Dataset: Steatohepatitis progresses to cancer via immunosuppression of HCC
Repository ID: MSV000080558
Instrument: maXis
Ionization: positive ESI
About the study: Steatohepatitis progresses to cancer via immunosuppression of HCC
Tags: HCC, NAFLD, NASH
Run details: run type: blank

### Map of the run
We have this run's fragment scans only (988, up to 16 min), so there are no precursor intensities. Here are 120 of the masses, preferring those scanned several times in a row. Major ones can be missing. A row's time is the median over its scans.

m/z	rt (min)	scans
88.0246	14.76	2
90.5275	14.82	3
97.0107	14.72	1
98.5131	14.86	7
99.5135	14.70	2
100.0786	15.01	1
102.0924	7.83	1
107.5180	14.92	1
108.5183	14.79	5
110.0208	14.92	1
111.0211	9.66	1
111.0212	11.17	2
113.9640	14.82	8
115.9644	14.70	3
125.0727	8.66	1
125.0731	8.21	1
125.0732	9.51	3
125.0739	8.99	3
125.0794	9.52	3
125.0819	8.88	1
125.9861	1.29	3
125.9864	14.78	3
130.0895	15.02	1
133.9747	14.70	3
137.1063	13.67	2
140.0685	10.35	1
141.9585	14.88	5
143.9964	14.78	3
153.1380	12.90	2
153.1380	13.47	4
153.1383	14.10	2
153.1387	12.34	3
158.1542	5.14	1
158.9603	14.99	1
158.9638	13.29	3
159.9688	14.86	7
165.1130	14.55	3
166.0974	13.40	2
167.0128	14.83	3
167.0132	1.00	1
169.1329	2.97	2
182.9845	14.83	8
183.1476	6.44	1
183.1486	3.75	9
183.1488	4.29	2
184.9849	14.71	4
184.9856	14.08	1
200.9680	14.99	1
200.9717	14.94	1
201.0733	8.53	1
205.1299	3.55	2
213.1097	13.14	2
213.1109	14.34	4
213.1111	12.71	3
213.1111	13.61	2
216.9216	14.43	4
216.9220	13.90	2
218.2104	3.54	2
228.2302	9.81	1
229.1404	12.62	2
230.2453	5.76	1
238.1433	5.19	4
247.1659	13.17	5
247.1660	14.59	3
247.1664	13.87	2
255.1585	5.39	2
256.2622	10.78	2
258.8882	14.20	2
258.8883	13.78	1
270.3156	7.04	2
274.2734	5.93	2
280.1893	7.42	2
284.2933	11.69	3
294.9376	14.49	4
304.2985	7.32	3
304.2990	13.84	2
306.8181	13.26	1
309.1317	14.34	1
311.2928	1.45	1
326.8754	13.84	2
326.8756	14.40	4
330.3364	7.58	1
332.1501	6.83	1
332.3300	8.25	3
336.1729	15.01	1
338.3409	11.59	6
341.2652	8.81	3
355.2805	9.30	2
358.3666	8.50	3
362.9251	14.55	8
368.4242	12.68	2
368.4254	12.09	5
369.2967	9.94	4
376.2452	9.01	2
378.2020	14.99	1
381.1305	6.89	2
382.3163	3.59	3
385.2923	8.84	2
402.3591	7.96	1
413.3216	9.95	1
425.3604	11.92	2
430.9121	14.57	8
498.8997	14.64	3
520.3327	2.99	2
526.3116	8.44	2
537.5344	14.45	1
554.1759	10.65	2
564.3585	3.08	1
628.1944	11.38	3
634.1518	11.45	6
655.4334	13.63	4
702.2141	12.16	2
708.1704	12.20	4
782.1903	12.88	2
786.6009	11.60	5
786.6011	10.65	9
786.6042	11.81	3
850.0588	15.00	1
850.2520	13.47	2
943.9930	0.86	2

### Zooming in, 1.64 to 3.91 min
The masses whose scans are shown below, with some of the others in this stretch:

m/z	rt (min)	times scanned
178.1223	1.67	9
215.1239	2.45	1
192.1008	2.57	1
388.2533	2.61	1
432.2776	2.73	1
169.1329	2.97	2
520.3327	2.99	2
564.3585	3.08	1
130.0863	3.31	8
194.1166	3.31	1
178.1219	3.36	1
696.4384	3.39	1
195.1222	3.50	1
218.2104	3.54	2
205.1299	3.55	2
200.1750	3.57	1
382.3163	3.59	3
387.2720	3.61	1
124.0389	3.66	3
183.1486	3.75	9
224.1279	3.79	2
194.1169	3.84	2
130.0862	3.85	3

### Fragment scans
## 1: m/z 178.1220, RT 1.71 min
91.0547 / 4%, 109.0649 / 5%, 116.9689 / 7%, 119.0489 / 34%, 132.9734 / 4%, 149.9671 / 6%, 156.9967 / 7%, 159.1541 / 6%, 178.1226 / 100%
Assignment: Ion formula C11H16NO+; adduct and structure open.
Assigned peaks: 91.0547 C7H7+ | 109.0649 C7H9O+ | 119.0489 C8H7O+ | 178.1226 precursor

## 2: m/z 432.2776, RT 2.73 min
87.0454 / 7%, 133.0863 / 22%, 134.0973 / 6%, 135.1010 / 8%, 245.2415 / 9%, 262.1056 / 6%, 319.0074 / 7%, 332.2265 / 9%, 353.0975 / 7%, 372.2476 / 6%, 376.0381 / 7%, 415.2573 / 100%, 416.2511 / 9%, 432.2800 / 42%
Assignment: Tentatively Nonaethylene glycol, OCCOCCOCCOCCOCCOCCOCCOCCOCCO (C18H38O10, [M+NH4]+). A better scan would help confirm this.
Possible structures for C18H38O10 [M+NH4]+ (probability): 61% Nonaethylene glycol, OCCOCCOCCOCCOCCOCCOCCOCCOCCO | 39% something else
Assigned peaks: 87.0454 C4H7O2+ | 133.0863 C6H13O3+ | 135.1010 C6H15O3+ | 415.2573 C18H39O10+ | 416.2511 C17H38NO10+ | 432.2800 precursor

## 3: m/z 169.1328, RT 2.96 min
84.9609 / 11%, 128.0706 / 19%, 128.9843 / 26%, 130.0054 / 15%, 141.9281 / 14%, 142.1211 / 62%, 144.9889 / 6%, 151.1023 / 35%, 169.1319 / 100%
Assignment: Best ion formula, uncertain: C9H17N2O+. This ion alone may not settle the call.

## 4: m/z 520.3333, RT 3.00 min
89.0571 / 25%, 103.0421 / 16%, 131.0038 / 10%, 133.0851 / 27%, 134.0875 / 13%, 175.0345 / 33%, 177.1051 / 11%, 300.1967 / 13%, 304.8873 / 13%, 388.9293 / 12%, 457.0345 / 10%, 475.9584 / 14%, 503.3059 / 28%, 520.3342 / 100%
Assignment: Best ion formula, uncertain: C22H50NO12+. A better scan would help confirm this.

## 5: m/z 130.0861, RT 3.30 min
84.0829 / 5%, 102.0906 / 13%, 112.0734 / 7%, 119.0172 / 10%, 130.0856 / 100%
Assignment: C6H12NO2+; most likely C6H11NO2 as [M+H]+. No structure assigned.

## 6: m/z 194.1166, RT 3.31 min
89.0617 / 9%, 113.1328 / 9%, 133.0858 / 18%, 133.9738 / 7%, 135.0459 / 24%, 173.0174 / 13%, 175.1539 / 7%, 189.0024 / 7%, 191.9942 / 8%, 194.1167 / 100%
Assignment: Best ion formula, uncertain: C11H16NO2+. A better scan would help confirm this.

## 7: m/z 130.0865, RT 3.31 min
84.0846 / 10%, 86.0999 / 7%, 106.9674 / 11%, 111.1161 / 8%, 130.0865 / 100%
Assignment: Ion formula C6H12NO2+; adduct and structure open.

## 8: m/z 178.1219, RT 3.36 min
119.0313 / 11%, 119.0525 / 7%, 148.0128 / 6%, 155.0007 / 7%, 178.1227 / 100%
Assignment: Best ion formula, uncertain: C11H16NO+. A better scan would help confirm this.

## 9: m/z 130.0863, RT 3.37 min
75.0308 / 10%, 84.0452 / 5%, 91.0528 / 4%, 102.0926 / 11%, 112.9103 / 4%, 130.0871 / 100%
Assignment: C6H12NO2+; most likely C6H11NO2 as [M+H]+. No structure assigned.
Assigned peaks: 84.0452 C4H6NO+ | 102.0926 C5H12NO+ | 130.0871 precursor

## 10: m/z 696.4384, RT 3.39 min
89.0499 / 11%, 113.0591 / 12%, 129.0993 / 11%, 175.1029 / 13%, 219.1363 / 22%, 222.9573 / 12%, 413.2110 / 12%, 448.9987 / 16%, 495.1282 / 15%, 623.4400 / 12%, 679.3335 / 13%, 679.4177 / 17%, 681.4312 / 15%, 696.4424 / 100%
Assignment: Best ion formula, uncertain: C30H66NO16+. A better scan would help confirm this.

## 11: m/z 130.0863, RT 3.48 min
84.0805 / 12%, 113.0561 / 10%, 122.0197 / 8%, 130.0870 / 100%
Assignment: Ion formula C6H12NO2+; adduct and structure open.

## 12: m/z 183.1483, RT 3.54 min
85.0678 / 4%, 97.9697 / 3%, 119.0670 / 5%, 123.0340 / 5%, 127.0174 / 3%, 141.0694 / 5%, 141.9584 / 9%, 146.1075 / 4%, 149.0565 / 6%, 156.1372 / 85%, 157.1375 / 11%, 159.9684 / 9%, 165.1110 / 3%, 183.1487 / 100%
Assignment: C10H19N2O+; most likely C10H18N2O as [M+H]+. No structure assigned. A better scan would help confirm this.
Assigned peaks: 156.1372 C9H18NO+ | 183.1487 precursor

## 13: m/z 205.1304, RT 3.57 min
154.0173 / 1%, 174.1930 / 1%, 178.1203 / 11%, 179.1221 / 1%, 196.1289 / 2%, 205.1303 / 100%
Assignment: Best ion formula, uncertain: C10H18N2NaO+.
Assigned peaks: 178.1203 C9H17NNaO+ | 205.1303 precursor

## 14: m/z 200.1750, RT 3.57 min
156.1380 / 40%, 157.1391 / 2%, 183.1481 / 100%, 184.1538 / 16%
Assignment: Ion formula C10H22N3O+; adduct and structure open.
Possible structures for C10H18N2O [M+NH4]+ (probability): 16% N-(1-cyano-2-methylpropyl)-2,2-dimethylpropanamide, CC(C)C(C#N)NC(=O)C(C)(C)C | 10% N-(2-cyanobutan-2-yl)-2,2-dimethylpropanamide, CCC(C)(C#N)NC(=O)C(C)(C)C | 6% N-(1-cyanobutyl)-2,2-dimethylpropanamide, CCCC(C#N)NC(=O)C(C)(C)C | 5% N-(1-cyano-2-methylpropyl)-3-methylbutanamide, CC(C)CC(=O)NC(C#N)C(C)C | 63% something else
Assigned peaks: 156.1380 C9H18NO+ | 183.1481 C10H19N2O+

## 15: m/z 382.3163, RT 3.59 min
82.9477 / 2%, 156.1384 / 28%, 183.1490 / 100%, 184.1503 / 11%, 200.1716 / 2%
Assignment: Ion formula C20H40N5O2+; adduct and structure open. This ion alone may not settle the call.
Assigned peaks: 156.1384 C9H18NO+ | 183.1490 C10H19N2O+

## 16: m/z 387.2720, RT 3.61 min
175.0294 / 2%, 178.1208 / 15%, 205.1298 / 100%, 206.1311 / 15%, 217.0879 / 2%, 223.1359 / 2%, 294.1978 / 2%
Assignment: Ion formula C20H36N4NaO2+; adduct and structure open.
Assigned peaks: 205.1298 C10H18N2NaO+

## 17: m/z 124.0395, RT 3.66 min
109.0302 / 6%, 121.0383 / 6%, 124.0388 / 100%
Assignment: Best ion formula, uncertain: C6H6NO2+. A better scan would help confirm this.

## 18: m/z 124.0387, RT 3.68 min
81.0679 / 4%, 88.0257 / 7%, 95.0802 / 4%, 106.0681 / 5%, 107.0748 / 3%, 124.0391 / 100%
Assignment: Best ion formula, uncertain: C6H6NO2+. A better scan would help confirm this.

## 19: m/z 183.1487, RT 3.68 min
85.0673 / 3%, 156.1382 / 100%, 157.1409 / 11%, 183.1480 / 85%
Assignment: C10H19N2O+; most likely C10H18N2O as [M+H]+. No structure assigned.
Assigned peaks: 156.1382 C9H18NO+ | 183.1480 precursor

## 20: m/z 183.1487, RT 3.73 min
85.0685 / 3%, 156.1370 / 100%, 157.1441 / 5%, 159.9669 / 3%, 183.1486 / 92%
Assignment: C10H19N2O+; most likely C10H18N2O as [M+H]+. No structure assigned. A better scan would help confirm this.
Assigned peaks: 156.1370 C9H18NO+ | 183.1486 precursor

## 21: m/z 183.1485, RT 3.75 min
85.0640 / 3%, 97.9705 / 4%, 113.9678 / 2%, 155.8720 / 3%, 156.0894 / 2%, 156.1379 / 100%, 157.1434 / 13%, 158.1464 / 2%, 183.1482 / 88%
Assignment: C10H19N2O+; most likely C10H18N2O as [M+H]+. No structure assigned. A better scan would help confirm this.
Assigned peaks: 156.1379 C9H18NO+ | 183.1482 precursor

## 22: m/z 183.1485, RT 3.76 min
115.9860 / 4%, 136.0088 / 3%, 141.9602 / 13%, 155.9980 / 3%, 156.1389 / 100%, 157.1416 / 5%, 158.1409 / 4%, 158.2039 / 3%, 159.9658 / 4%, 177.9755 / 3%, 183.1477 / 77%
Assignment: C10H19N2O+; most likely C10H18N2O as [M+H]+. No structure assigned. A better scan would help confirm this.
Assigned peaks: 156.1389 C9H18NO+ | 183.1477 precursor

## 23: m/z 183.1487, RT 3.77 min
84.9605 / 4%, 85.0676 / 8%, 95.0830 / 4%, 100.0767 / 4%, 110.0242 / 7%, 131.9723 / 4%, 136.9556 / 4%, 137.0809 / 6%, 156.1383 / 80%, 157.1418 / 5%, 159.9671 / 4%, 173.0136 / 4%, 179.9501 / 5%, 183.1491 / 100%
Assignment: C10H19N2O+; most likely C10H18N2O as [M+H]+. No structure assigned. A better scan would help confirm this.
Assigned peaks: 100.0767 C5H10NO+ | 156.1383 C9H18NO+ | 183.1491 precursor

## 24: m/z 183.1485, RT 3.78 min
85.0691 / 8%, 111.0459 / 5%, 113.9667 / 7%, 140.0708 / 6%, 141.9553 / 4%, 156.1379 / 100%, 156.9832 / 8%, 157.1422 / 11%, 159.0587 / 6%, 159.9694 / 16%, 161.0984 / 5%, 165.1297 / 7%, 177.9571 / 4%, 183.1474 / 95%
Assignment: C10H19N2O+; most likely C10H18N2O as [M+H]+. No structure assigned. A better scan would help confirm this.
Assigned peaks: 156.1379 C9H18NO+ | 183.1474 precursor

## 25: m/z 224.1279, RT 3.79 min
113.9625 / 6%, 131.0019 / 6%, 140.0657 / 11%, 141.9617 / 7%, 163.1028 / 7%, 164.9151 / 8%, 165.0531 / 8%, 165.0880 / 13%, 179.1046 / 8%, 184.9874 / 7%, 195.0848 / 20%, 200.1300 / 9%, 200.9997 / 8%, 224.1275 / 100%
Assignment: Best ion formula, uncertain: C12H18NO3+. The call may need more than this one scan.

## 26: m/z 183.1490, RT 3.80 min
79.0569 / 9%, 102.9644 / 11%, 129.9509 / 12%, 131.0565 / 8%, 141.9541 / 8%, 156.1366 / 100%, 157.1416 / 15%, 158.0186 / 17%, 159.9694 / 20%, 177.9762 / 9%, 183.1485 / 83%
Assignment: C10H19N2O+; most likely C10H18N2O as [M+H]+. No structure assigned. A better scan would help confirm this.
Assigned peaks: 156.1366 C9H18NO+ | 183.1485 precursor

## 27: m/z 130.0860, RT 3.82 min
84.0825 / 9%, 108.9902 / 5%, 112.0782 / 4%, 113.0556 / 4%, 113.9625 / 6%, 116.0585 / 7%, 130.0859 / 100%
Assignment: Ion formula C6H12NO2+; adduct and structure open.

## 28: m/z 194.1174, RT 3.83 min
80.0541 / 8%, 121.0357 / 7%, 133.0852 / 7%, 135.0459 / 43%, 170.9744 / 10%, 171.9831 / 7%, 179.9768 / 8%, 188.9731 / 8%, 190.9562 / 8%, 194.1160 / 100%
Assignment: Best ion formula, uncertain: C11H16NO2+. A better scan would help confirm this.

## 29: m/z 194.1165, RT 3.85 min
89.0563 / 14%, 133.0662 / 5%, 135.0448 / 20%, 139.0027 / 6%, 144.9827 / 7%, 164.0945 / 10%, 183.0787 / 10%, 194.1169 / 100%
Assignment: Best ion formula, uncertain: C11H16NO2+. A better scan would help confirm this.

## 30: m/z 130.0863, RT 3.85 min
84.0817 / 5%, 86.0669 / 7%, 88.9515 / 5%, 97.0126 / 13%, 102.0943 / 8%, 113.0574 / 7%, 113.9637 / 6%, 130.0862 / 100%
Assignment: Best ion formula, uncertain: C6H12NO2+.

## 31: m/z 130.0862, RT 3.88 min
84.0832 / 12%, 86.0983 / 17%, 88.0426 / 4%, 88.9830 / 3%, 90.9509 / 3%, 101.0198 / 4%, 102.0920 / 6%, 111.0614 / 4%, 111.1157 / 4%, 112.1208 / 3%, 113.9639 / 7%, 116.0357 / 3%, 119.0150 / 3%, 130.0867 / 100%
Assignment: Best ion formula, uncertain: C6H12NO2+.

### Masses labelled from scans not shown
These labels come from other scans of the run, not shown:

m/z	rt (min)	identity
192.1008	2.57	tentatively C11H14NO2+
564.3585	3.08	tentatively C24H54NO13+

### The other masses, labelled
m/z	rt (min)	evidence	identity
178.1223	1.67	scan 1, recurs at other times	C11H16NO+ (perhaps background, or a peak's tail)
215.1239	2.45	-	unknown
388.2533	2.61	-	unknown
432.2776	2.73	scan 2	tentatively Nonaethylene glycol, C18H38O10 [M+NH4]+, usually a lab contaminant
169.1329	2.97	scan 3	tentatively C9H17N2O+
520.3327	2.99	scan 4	tentatively C22H50NO12+
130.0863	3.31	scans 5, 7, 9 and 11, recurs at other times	probably C6H11NO2 [M+H]+ (perhaps background, or a peak's tail)
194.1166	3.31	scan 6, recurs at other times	tentatively C11H16NO2+ (perhaps background, or a peak's tail)
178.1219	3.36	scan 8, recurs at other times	tentatively C11H16NO+ (perhaps background, or a peak's tail)
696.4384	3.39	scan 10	tentatively C30H66NO16+
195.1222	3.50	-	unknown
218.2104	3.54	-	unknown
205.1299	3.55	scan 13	tentatively C10H18N2NaO+
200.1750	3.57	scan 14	C10H22N3O+
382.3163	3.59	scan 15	probably C20H40N5O2+
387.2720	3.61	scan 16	C20H36N4NaO2+
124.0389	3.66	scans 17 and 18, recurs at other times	tentatively C6H6NO2+ (perhaps background, or a peak's tail)
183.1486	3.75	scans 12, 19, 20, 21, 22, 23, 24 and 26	probably C10H18N2O [M+H]+
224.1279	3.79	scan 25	tentatively C12H18NO3+
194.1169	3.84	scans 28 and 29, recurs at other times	tentatively C11H16NO2+ (perhaps background, or a peak's tail)
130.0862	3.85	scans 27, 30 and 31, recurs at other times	probably C6H12NO2+ (perhaps background, or a peak's tail)